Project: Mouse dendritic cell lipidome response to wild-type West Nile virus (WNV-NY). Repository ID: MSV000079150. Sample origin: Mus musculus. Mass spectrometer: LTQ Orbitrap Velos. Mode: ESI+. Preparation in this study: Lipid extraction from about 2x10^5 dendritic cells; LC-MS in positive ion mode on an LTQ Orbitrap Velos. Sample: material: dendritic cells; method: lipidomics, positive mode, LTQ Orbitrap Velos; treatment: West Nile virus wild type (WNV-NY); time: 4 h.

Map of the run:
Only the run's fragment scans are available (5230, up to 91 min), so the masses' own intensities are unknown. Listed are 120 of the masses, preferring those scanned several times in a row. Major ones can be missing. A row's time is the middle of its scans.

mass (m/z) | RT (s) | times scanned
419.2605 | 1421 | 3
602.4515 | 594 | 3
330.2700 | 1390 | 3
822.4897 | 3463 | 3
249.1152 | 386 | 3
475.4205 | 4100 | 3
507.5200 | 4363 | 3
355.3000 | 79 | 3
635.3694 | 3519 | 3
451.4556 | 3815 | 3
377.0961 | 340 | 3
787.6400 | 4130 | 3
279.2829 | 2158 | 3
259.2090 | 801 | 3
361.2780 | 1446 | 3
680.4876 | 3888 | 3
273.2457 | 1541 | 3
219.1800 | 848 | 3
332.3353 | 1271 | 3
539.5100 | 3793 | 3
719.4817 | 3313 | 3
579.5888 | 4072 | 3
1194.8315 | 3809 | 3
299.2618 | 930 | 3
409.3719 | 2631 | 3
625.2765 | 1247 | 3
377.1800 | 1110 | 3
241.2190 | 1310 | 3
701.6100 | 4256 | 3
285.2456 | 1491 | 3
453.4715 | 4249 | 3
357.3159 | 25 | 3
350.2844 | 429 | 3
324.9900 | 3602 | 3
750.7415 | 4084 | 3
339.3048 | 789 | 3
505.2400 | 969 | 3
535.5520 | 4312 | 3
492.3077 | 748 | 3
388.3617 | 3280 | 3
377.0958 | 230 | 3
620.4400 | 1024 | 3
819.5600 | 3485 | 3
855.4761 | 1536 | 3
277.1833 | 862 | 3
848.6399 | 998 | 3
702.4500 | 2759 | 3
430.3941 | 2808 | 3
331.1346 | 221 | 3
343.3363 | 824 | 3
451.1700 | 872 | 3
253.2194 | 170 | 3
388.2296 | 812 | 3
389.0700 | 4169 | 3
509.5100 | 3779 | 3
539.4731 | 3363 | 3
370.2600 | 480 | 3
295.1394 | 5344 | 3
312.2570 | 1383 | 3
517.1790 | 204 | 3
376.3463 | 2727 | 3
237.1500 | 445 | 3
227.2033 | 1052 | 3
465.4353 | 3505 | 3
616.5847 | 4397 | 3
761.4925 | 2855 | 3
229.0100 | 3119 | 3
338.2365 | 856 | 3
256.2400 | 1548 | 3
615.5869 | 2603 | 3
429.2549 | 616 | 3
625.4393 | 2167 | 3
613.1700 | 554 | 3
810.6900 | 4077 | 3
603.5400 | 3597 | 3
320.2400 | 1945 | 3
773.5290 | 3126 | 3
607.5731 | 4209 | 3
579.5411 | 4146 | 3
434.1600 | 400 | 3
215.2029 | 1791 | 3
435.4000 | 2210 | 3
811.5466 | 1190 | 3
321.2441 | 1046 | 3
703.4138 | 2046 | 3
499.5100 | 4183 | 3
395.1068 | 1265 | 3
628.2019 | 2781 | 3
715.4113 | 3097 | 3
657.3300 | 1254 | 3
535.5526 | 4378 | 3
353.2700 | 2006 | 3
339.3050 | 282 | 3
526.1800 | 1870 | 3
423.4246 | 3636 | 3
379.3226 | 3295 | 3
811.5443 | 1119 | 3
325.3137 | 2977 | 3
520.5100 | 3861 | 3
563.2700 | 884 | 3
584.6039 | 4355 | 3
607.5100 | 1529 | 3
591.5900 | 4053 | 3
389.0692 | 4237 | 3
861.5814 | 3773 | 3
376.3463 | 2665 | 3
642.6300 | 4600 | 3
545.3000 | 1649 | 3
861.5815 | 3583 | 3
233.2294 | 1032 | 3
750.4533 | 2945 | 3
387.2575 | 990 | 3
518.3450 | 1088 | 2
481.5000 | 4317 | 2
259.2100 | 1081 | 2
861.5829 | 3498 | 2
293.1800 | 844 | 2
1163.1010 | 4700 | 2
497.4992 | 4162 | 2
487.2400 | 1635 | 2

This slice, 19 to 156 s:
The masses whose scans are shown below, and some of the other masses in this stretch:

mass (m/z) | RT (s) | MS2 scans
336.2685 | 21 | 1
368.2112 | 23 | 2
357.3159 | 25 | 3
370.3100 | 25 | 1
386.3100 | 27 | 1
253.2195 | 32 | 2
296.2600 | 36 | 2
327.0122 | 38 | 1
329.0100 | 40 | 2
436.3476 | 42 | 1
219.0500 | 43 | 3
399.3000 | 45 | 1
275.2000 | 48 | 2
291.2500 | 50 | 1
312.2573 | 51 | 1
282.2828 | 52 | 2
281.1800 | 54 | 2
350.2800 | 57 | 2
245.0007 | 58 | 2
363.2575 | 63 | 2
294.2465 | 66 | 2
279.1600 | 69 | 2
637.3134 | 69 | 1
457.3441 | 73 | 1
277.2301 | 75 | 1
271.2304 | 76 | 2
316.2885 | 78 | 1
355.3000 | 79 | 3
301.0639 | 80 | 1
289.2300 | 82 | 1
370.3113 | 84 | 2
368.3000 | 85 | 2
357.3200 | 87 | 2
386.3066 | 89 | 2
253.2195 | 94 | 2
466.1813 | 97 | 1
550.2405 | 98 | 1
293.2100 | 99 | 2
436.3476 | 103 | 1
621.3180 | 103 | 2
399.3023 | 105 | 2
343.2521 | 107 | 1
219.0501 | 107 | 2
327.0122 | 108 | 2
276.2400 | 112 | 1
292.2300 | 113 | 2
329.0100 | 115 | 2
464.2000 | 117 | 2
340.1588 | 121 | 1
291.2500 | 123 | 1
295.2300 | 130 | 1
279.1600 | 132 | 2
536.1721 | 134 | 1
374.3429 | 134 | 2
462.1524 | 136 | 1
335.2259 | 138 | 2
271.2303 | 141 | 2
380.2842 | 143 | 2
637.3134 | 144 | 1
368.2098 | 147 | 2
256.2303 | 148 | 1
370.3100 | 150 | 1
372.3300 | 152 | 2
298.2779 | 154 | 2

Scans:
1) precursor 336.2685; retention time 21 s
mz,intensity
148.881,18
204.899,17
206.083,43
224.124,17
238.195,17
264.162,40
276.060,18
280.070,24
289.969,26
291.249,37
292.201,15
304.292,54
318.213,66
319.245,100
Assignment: Neutral losses: NH3 to 319.245, CH3NO to 291.249. Formula: undetermined. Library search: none.

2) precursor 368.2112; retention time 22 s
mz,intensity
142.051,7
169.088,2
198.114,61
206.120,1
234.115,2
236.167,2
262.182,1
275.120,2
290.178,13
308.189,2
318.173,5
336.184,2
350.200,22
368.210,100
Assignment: Likely formula C19H29NO6 ([M+H]+, ion C19H30NO6+).
Assigned peaks:
142.051: C6H8NO3+
198.114: C10H16NO3+ (loss of C9H14O3)
290.178: C17H24NO3+ (loss of C2H6O3)
318.173: C18H24NO4+
350.200: C19H28NO5+ (loss of H2O)
368.210: precursor

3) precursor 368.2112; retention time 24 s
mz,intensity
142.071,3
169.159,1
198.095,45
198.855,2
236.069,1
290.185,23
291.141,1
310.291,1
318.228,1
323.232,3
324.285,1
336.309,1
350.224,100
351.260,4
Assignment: Ion formula C19H30NO6+; adduct and structure open. This scan alone may not settle the call. Much of the strong signal is not assigned to this ion.

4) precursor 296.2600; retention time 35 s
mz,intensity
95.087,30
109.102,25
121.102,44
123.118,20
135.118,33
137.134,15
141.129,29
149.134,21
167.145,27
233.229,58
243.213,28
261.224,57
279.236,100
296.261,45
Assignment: Ion formula C18H34NO2+; adduct and structure open.
Assigned peaks:
95.087: C7H11+
109.102: C8H13+ (loss of C10H21NO2)
121.102: C9H13+ (loss of C9H21NO2)
123.118: C9H15+ (loss of C9H19NO2)
135.118: C10H15+ (loss of C8H19NO2)
137.134: C10H17+ (loss of C8H17NO2)
141.129: C9H17O+ (loss of C9H17NO)
149.134: C11H17+ (loss of C7H17NO2)
167.145: C11H19O+ (loss of C7H15NO)
233.229: C17H29+ (loss of CH5NO2)
243.213: C18H27+ (loss of 2 H2O + NH3)
261.224: C18H29O+ (loss of H2O + NH3)
279.236: C18H31O2+ (loss of NH3)
296.261: precursor

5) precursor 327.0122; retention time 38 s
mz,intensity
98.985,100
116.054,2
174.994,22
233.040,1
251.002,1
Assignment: Tentative composition C9H19Cl3O4P+.
Ranked candidates for C9H18Cl3O4P [M+H]+:
Tris(2-chloropropyl) phosphate, CC(Cl)COP(=O)(OCC(C)Cl)OCC(C)Cl (0.39)
Tris(1-chloro-2-propyl)phosphate, CC(CCl)OP(=O)(OC(C)CCl)OC(C)CCl (0.17)
bis(1-chloropropan-2-yl) 2-chloropropyl phosphate, CC(Cl)COP(=O)(OC(C)CCl)OC(C)CCl (0.06)
1-chloropropan-2-yl bis(2-chloropropyl) phosphate, CC(Cl)COP(=O)(OCC(C)Cl)OC(C)CCl (0.04)
Tris(3-chloropropyl) phosphate, O=P(OCCCCl)(OCCCCl)OCCCCl (0.04)
other (0.30)

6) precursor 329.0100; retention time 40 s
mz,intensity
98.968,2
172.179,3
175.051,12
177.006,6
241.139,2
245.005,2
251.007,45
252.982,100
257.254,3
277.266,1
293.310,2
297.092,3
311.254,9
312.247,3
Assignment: Tentative formulas, best first: C11H9N2O8S+, score 0.35. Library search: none.

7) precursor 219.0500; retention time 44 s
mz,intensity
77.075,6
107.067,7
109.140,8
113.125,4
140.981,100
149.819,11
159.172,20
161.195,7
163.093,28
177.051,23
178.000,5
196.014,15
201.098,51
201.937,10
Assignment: Ion formula C12H11O2S+; adduct and structure open. This scan alone may not settle the call. Much of the strong signal is not assigned to this ion.

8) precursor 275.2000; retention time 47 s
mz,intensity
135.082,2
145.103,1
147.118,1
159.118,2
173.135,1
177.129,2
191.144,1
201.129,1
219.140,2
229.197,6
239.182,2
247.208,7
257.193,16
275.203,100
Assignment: Tentative composition C18H27O2+.
Ranked candidates for C18H26O2 [M+H]+:
Nandrolone, CC12CCC3C4CCC(=O)C=C4CCC3C1CCC2O (0.10)
CC12CCC3C4=CC(=O)CCC4CCC3C1CCC2O (0.07)
other (0.83)
Assigned peaks:
135.082: C9H11O+ (loss of C9H16O)
145.103: C11H13+ (loss of C7H14O2)
147.118: C11H15+ (loss of C7H12O2)
159.118: C12H15+ (loss of C6H12O2)
173.135: C13H17+ (loss of C5H10O2)
177.129: C12H17O+ (loss of C6H10O)
191.144: C13H19O+ (loss of C5H8O)
201.129: C14H17O+ (loss of C4H10O)
219.140: C14H19O2+ (loss of C4H8)
229.197: C17H25+ (loss of CH2O2)
239.182: C18H23+ (loss of 2 H2O)
247.208: C17H27O+ (loss of CO)
257.193: C18H25O+ (loss of H2O)
275.203: precursor

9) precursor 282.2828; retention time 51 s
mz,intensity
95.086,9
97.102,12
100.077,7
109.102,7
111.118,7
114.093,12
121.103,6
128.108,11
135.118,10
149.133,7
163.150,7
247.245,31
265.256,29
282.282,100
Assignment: Tentatively the lipid FA 18:1 amide (C18H35NO, [M+H]+).
Assigned peaks:
95.086: C7H11+ (loss of C11H25NO)
97.102: C7H13+ (loss of C11H23NO)
100.077: C5H10NO+ (loss of C13H26)
109.102: C8H13+ (loss of C10H23NO)
111.118: C8H15+ (loss of C10H21NO)
114.093: C6H12NO+ (loss of C12H24)
121.103: C9H13+
128.108: C7H14NO+ (loss of C11H22)
135.118: C10H15+
149.133: C11H17+
247.245: C18H31+ (loss of H2O + NH3)
265.256: C18H33O+ (loss of NH3)
282.282: precursor

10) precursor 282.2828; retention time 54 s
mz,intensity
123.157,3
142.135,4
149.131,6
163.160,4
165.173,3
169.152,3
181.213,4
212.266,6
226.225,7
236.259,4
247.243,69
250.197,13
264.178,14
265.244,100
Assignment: Ion formula C18H36NO+; adduct and structure open. This scan alone may not settle the call. Much of the strong signal is not assigned to this ion.

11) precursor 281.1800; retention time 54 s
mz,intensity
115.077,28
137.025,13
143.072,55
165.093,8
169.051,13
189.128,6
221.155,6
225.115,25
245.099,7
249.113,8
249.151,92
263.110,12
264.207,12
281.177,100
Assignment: Ion formula C16H25O4+; adduct and structure open.
Assigned peaks:
115.077: C6H11O2+ (loss of C10H14O2)
137.025: C7H5O3+ (loss of C9H20O)
143.072: C7H11O3+ (loss of C9H14O)
165.093: C10H13O2+ (loss of C6H12O2)
169.051: C8H9O4+ (loss of C8H16)
189.128: C13H17O+ (loss of C3H8O3)
221.155: C14H21O2+ (loss of C2H4O2)
225.115: C12H17O4+ (loss of C4H8)
249.151: C15H21O3+ (loss of CH4O)
281.177: precursor

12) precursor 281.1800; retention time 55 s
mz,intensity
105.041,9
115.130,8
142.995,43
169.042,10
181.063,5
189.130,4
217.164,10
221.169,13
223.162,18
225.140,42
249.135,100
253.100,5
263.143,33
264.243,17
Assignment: Ion formula C16H25O4+; adduct and structure open. This scan alone may not settle the call. Much of the strong signal is not assigned to this ion.

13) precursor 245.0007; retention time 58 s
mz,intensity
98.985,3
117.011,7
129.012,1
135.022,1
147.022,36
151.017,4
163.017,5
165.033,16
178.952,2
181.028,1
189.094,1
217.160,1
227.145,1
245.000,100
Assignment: Probably not a sample metabolite as such: calcium adduct ion, CaC4H12NO6Cl+.

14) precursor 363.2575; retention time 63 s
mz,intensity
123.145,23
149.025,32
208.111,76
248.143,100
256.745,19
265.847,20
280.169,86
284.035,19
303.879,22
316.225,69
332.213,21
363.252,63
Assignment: Tentative formulas, best first: C22H35O4+, score 0.11. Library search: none.

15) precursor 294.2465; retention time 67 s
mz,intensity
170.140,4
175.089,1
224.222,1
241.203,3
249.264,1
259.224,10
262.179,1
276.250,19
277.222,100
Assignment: Ion formula C18H32NO2+; adduct and structure open. This scan alone may not settle the call.
Assigned peaks:
277.222: C18H29O2+ (loss of NH3)

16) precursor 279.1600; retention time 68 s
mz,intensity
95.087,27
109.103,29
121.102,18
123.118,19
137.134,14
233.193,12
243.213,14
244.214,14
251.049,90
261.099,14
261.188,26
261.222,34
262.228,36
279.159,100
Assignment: Ion formula C16H23O4+; adduct and structure open. This scan alone may not settle the call.

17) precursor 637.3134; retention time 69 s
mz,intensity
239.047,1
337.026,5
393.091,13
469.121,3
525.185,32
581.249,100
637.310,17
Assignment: Neutral losses: C4H8 to 581.249. Tentative formulas, best first: C29H49O15+, score 0.40. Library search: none.

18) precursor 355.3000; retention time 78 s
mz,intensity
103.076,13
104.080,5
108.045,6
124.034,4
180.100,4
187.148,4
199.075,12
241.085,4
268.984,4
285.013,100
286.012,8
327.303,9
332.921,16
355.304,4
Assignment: Likely siloxane background ion.

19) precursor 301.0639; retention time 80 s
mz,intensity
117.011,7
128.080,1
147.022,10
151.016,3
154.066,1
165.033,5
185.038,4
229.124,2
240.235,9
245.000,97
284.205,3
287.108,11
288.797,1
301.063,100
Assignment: Neutral losses: C4H8 to 245.000. Tentative formulas, best first: C16H14O4P+, score 0.23; C10H13N4O5S+, score 0.19. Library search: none.

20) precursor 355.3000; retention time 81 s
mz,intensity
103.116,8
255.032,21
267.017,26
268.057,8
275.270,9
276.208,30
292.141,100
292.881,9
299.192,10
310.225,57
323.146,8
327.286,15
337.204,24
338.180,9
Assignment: Likely siloxane background ion. This scan alone may not settle the call.

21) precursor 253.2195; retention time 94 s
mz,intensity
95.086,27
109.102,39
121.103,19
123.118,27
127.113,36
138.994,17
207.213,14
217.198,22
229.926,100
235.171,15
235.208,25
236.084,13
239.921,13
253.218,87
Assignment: Neutral losses: H2O to 235.208, 2 H2O to 217.198, CH2O2 to 207.213. Formula: undetermined. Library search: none.

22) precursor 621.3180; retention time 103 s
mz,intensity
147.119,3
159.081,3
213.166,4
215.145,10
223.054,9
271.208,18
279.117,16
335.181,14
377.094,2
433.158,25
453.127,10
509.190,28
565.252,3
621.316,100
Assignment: Likely formula C33H50O7P2 ([M+H]+, ion C33H51O7P2+).
Assigned peaks:
147.119: C11H15+
159.081: C11H11O+
213.166: C16H21+
215.145: C15H19O+
271.208: C19H27O+
377.094: C15H23O7P2+
433.158: C19H31O7P2+ (loss of C14H20)
453.127: C21H27O7P2+ (loss of C12H24)
509.190: C25H35O7P2+ (loss of C8H16)
565.252: C29H43O7P2+ (loss of C4H8)
621.316: precursor

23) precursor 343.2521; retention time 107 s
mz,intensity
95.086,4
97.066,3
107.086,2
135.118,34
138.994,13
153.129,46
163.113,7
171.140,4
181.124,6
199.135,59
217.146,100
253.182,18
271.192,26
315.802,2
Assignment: Tentative formulas, best first: C19H35O5+, score 0.43. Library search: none.

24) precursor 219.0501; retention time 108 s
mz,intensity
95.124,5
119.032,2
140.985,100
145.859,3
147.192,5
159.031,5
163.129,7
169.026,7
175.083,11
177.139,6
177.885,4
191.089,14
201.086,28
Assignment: Ion formula C12H11O2S+; adduct and structure open. This scan alone may not settle the call. Much of the strong signal is not assigned to this ion.

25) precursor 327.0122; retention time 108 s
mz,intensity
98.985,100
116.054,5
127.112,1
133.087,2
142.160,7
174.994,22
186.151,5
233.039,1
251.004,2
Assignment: Likely formula C9H18Cl3O4P ([M+H]+, ion C9H19Cl3O4P+). Class: Organic phosphoric acids and derivatives.
Ranked candidates for C9H18Cl3O4P [M+H]+:
Tris(1-chloro-2-propyl)phosphate, CC(CCl)OP(=O)(OC(C)CCl)OC(C)CCl (0.09)
Tris(2-chloropropyl) phosphate, CC(Cl)COP(=O)(OCC(C)Cl)OCC(C)Cl (0.04)
Tris(3-chloropropyl) phosphate, O=P(OCCCCl)(OCCCCl)OCCCCl (0.03)
other (0.84)

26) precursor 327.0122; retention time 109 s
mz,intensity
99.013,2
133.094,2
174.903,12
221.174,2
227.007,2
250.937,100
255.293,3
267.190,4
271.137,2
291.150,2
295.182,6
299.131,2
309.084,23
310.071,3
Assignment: Ion formula C9H19Cl3O4P+; adduct and structure open. This scan alone may not settle the call. Much of the strong signal is not assigned to this ion.

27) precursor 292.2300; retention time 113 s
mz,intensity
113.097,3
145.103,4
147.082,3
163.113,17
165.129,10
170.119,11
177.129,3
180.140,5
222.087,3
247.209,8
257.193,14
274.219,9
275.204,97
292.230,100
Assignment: Ion formula C18H30NO2+; adduct and structure open.
Assigned peaks:
145.103: C11H13+ (loss of C7H17NO2)
163.113: C11H15O+ (loss of C7H15NO)
165.129: C11H17O+ (loss of C7H13NO)
170.119: C9H16NO2+ (loss of C9H14)
180.140: C11H18NO+ (loss of C7H12O)
247.209: C17H27O+ (loss of CH3NO)
257.193: C18H25O+ (loss of H2O + NH3)
274.219: C18H28NO+ (loss of H2O)
275.204: C18H27O2+ (loss of NH3)
292.230: precursor

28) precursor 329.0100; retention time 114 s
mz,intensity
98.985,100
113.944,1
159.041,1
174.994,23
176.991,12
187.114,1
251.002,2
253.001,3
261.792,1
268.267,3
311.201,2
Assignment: Tentative composition C9H19Cl3O4P+. What was isolated is the M+2 isotope of that ion.

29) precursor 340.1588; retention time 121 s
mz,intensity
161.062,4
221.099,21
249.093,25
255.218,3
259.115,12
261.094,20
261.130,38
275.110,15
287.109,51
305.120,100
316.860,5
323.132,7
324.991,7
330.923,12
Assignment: Tentative composition C20H22NO4+.
Assigned peaks:
161.062: C10H9O2+ (loss of C10H13NO2)
221.099: C16H13O+ (loss of C4H9NO3)
249.093: C17H13O2+ (loss of C3H9NO2)
259.115: C19H15O+
261.094: C18H13O2+
261.130: C19H17O+ (loss of CH5NO3)
275.110: C19H15O2+
287.109: C20H15O2+ (loss of 2 H2O + NH3)
305.120: C20H17O3+ (loss of H2O + NH3)
323.132: C20H19O4+ (loss of NH3)

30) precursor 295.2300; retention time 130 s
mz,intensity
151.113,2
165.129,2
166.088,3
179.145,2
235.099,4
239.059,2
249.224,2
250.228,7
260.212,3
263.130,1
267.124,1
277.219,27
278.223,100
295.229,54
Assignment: Likely formula C18H30O3 ([M+H]+, ion C18H31O3+).

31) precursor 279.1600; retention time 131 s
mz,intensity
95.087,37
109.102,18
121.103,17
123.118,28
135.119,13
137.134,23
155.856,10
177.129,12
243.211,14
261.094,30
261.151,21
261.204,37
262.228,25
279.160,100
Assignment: Likely formula C16H22O4 ([M+H]+, ion C16H23O4+). This scan alone may not settle the call.
Assigned peaks:
95.087: C7H11+ (loss of C9H12O4)
109.102: C8H13+ (loss of C8H10O4)
121.103: C9H13+ (loss of C7H10O4)
123.118: C9H15+ (loss of C7H8O4)
135.119: C10H15+ (loss of C6H8O4)
137.134: C10H17+ (loss of C6H6O4)
177.129: C12H17O+ (loss of C4H6O3)
261.151: C16H21O3+ (loss of H2O)
279.160: precursor

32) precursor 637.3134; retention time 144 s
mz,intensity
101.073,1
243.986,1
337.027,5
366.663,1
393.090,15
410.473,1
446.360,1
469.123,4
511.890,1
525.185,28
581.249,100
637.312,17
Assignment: Neutral losses: C4H8 to 581.249. Tentative formulas, best first: C29H49O15+, score 0.46. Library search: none.

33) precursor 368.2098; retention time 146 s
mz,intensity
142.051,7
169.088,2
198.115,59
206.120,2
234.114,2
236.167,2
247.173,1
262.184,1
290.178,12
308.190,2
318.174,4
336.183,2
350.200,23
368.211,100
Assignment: Likely formula C19H29NO6 ([M+H]+, ion C19H30NO6+).
Assigned peaks:
142.051: C6H8NO3+
198.115: C10H16NO3+ (loss of C9H14O3)
290.178: C17H24NO3+ (loss of C2H6O3)
318.174: C18H24NO4+
350.200: C19H28NO5+ (loss of H2O)
368.211: precursor

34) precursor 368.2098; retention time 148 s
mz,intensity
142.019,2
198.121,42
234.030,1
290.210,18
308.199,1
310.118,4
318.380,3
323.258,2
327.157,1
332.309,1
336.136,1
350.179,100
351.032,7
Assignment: Ion formula C19H30NO6+; adduct and structure open. This scan alone may not settle the call.

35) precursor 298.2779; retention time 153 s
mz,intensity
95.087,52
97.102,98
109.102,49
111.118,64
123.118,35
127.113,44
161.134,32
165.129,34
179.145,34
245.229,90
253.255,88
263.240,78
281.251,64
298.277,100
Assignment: Ion formula C18H36NO2+; adduct and structure open.
Ranked candidates for C18H35NO2 [M+H]+:
10-oxooctadecanamide, CCCCCCCCC(=O)CCCCCCCCC(N)=O (0.25)
8-(3-octyloxiran-2-yl)octanamide, CCCCCCCCC1OC1CCCCCCCC(N)=O (0.08)
other (0.67)
Assigned peaks:
95.087: C7H11+
97.102: C7H13+
109.102: C8H13+ (loss of C10H23NO2)
111.118: C8H15+ (loss of C10H21NO2)
123.118: C9H15+ (loss of C9H21NO2)
127.113: C8H15O+ (loss of C10H21NO)
161.134: C12H17+
245.229: C18H29+ (loss of 2 H2O + NH3)
253.255: C17H33O+ (loss of CH3NO)
263.240: C18H31O+ (loss of H2O + NH3)
281.251: C18H33O2+ (loss of NH3)
298.277: precursor

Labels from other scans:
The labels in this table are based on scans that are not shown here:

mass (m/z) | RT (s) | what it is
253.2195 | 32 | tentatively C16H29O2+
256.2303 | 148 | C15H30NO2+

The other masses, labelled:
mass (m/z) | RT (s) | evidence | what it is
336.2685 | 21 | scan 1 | unassigned
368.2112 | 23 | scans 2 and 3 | probably C19H29NO6 [M+H]+
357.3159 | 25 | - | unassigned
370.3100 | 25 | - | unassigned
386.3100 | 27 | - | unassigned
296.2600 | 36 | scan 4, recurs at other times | C18H34NO2+ (perhaps background, or a peak's tail)
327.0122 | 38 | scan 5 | tentatively C9H19Cl3O4P+
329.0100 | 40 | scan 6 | unassigned
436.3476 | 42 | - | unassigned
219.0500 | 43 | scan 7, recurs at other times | probably C12H11O2S+ (the spectrum may be mixed) (perhaps background, or a peak's tail)
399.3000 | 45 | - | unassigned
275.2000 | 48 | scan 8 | tentatively C18H27O2+
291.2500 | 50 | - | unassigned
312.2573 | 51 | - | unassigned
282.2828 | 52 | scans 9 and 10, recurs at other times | tentatively FA 18:1 amide, C18H35NO [M+H]+, usually a lab contaminant (perhaps background, or a peak's tail)
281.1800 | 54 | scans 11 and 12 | C16H25O4+
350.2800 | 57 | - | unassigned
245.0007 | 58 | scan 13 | probably a calcium adduct ion
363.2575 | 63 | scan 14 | unassigned
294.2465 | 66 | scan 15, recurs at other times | probably C18H32NO2+ (perhaps background, or a peak's tail)
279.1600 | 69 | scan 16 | probably C16H23O4+
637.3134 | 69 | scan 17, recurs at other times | unassigned (perhaps background, or a peak's tail)
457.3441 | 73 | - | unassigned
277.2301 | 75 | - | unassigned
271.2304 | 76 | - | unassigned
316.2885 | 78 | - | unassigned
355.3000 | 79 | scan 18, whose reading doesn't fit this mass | unassigned
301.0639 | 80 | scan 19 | unassigned
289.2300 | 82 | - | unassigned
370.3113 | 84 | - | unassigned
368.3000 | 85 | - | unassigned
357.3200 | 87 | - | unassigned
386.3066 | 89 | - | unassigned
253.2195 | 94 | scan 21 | unassigned
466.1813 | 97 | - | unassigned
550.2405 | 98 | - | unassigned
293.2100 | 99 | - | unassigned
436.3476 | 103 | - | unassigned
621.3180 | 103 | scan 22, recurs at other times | probably C33H50O7P2 [M+H]+ (perhaps background, or a peak's tail)
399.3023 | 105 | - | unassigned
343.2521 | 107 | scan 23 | unassigned
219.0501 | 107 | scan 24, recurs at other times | probably C12H11O2S+ (the spectrum may be mixed) (perhaps background, or a peak's tail)
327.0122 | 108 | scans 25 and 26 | probably C9H18Cl3O4P [M+H]+
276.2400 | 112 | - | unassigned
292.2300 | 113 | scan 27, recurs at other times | C18H30NO2+ (perhaps background, or a peak's tail)
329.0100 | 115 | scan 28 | perhaps an isotope peak of C9H19Cl3O4P+
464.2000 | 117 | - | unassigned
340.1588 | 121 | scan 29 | tentatively C20H22NO4+
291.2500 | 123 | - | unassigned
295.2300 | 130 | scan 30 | probably C18H30O3 [M+H]+
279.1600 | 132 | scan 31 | probably C16H22O4 [M+H]+
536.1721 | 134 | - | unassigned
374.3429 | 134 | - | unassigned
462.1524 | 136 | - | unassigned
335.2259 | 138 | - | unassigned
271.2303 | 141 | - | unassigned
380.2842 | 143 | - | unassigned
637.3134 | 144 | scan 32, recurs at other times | unassigned (perhaps background, or a peak's tail)
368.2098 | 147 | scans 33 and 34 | probably C19H29NO6 [M+H]+
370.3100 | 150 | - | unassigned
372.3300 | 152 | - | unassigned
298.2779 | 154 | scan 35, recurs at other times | C18H36NO2+ (perhaps background, or a peak's tail)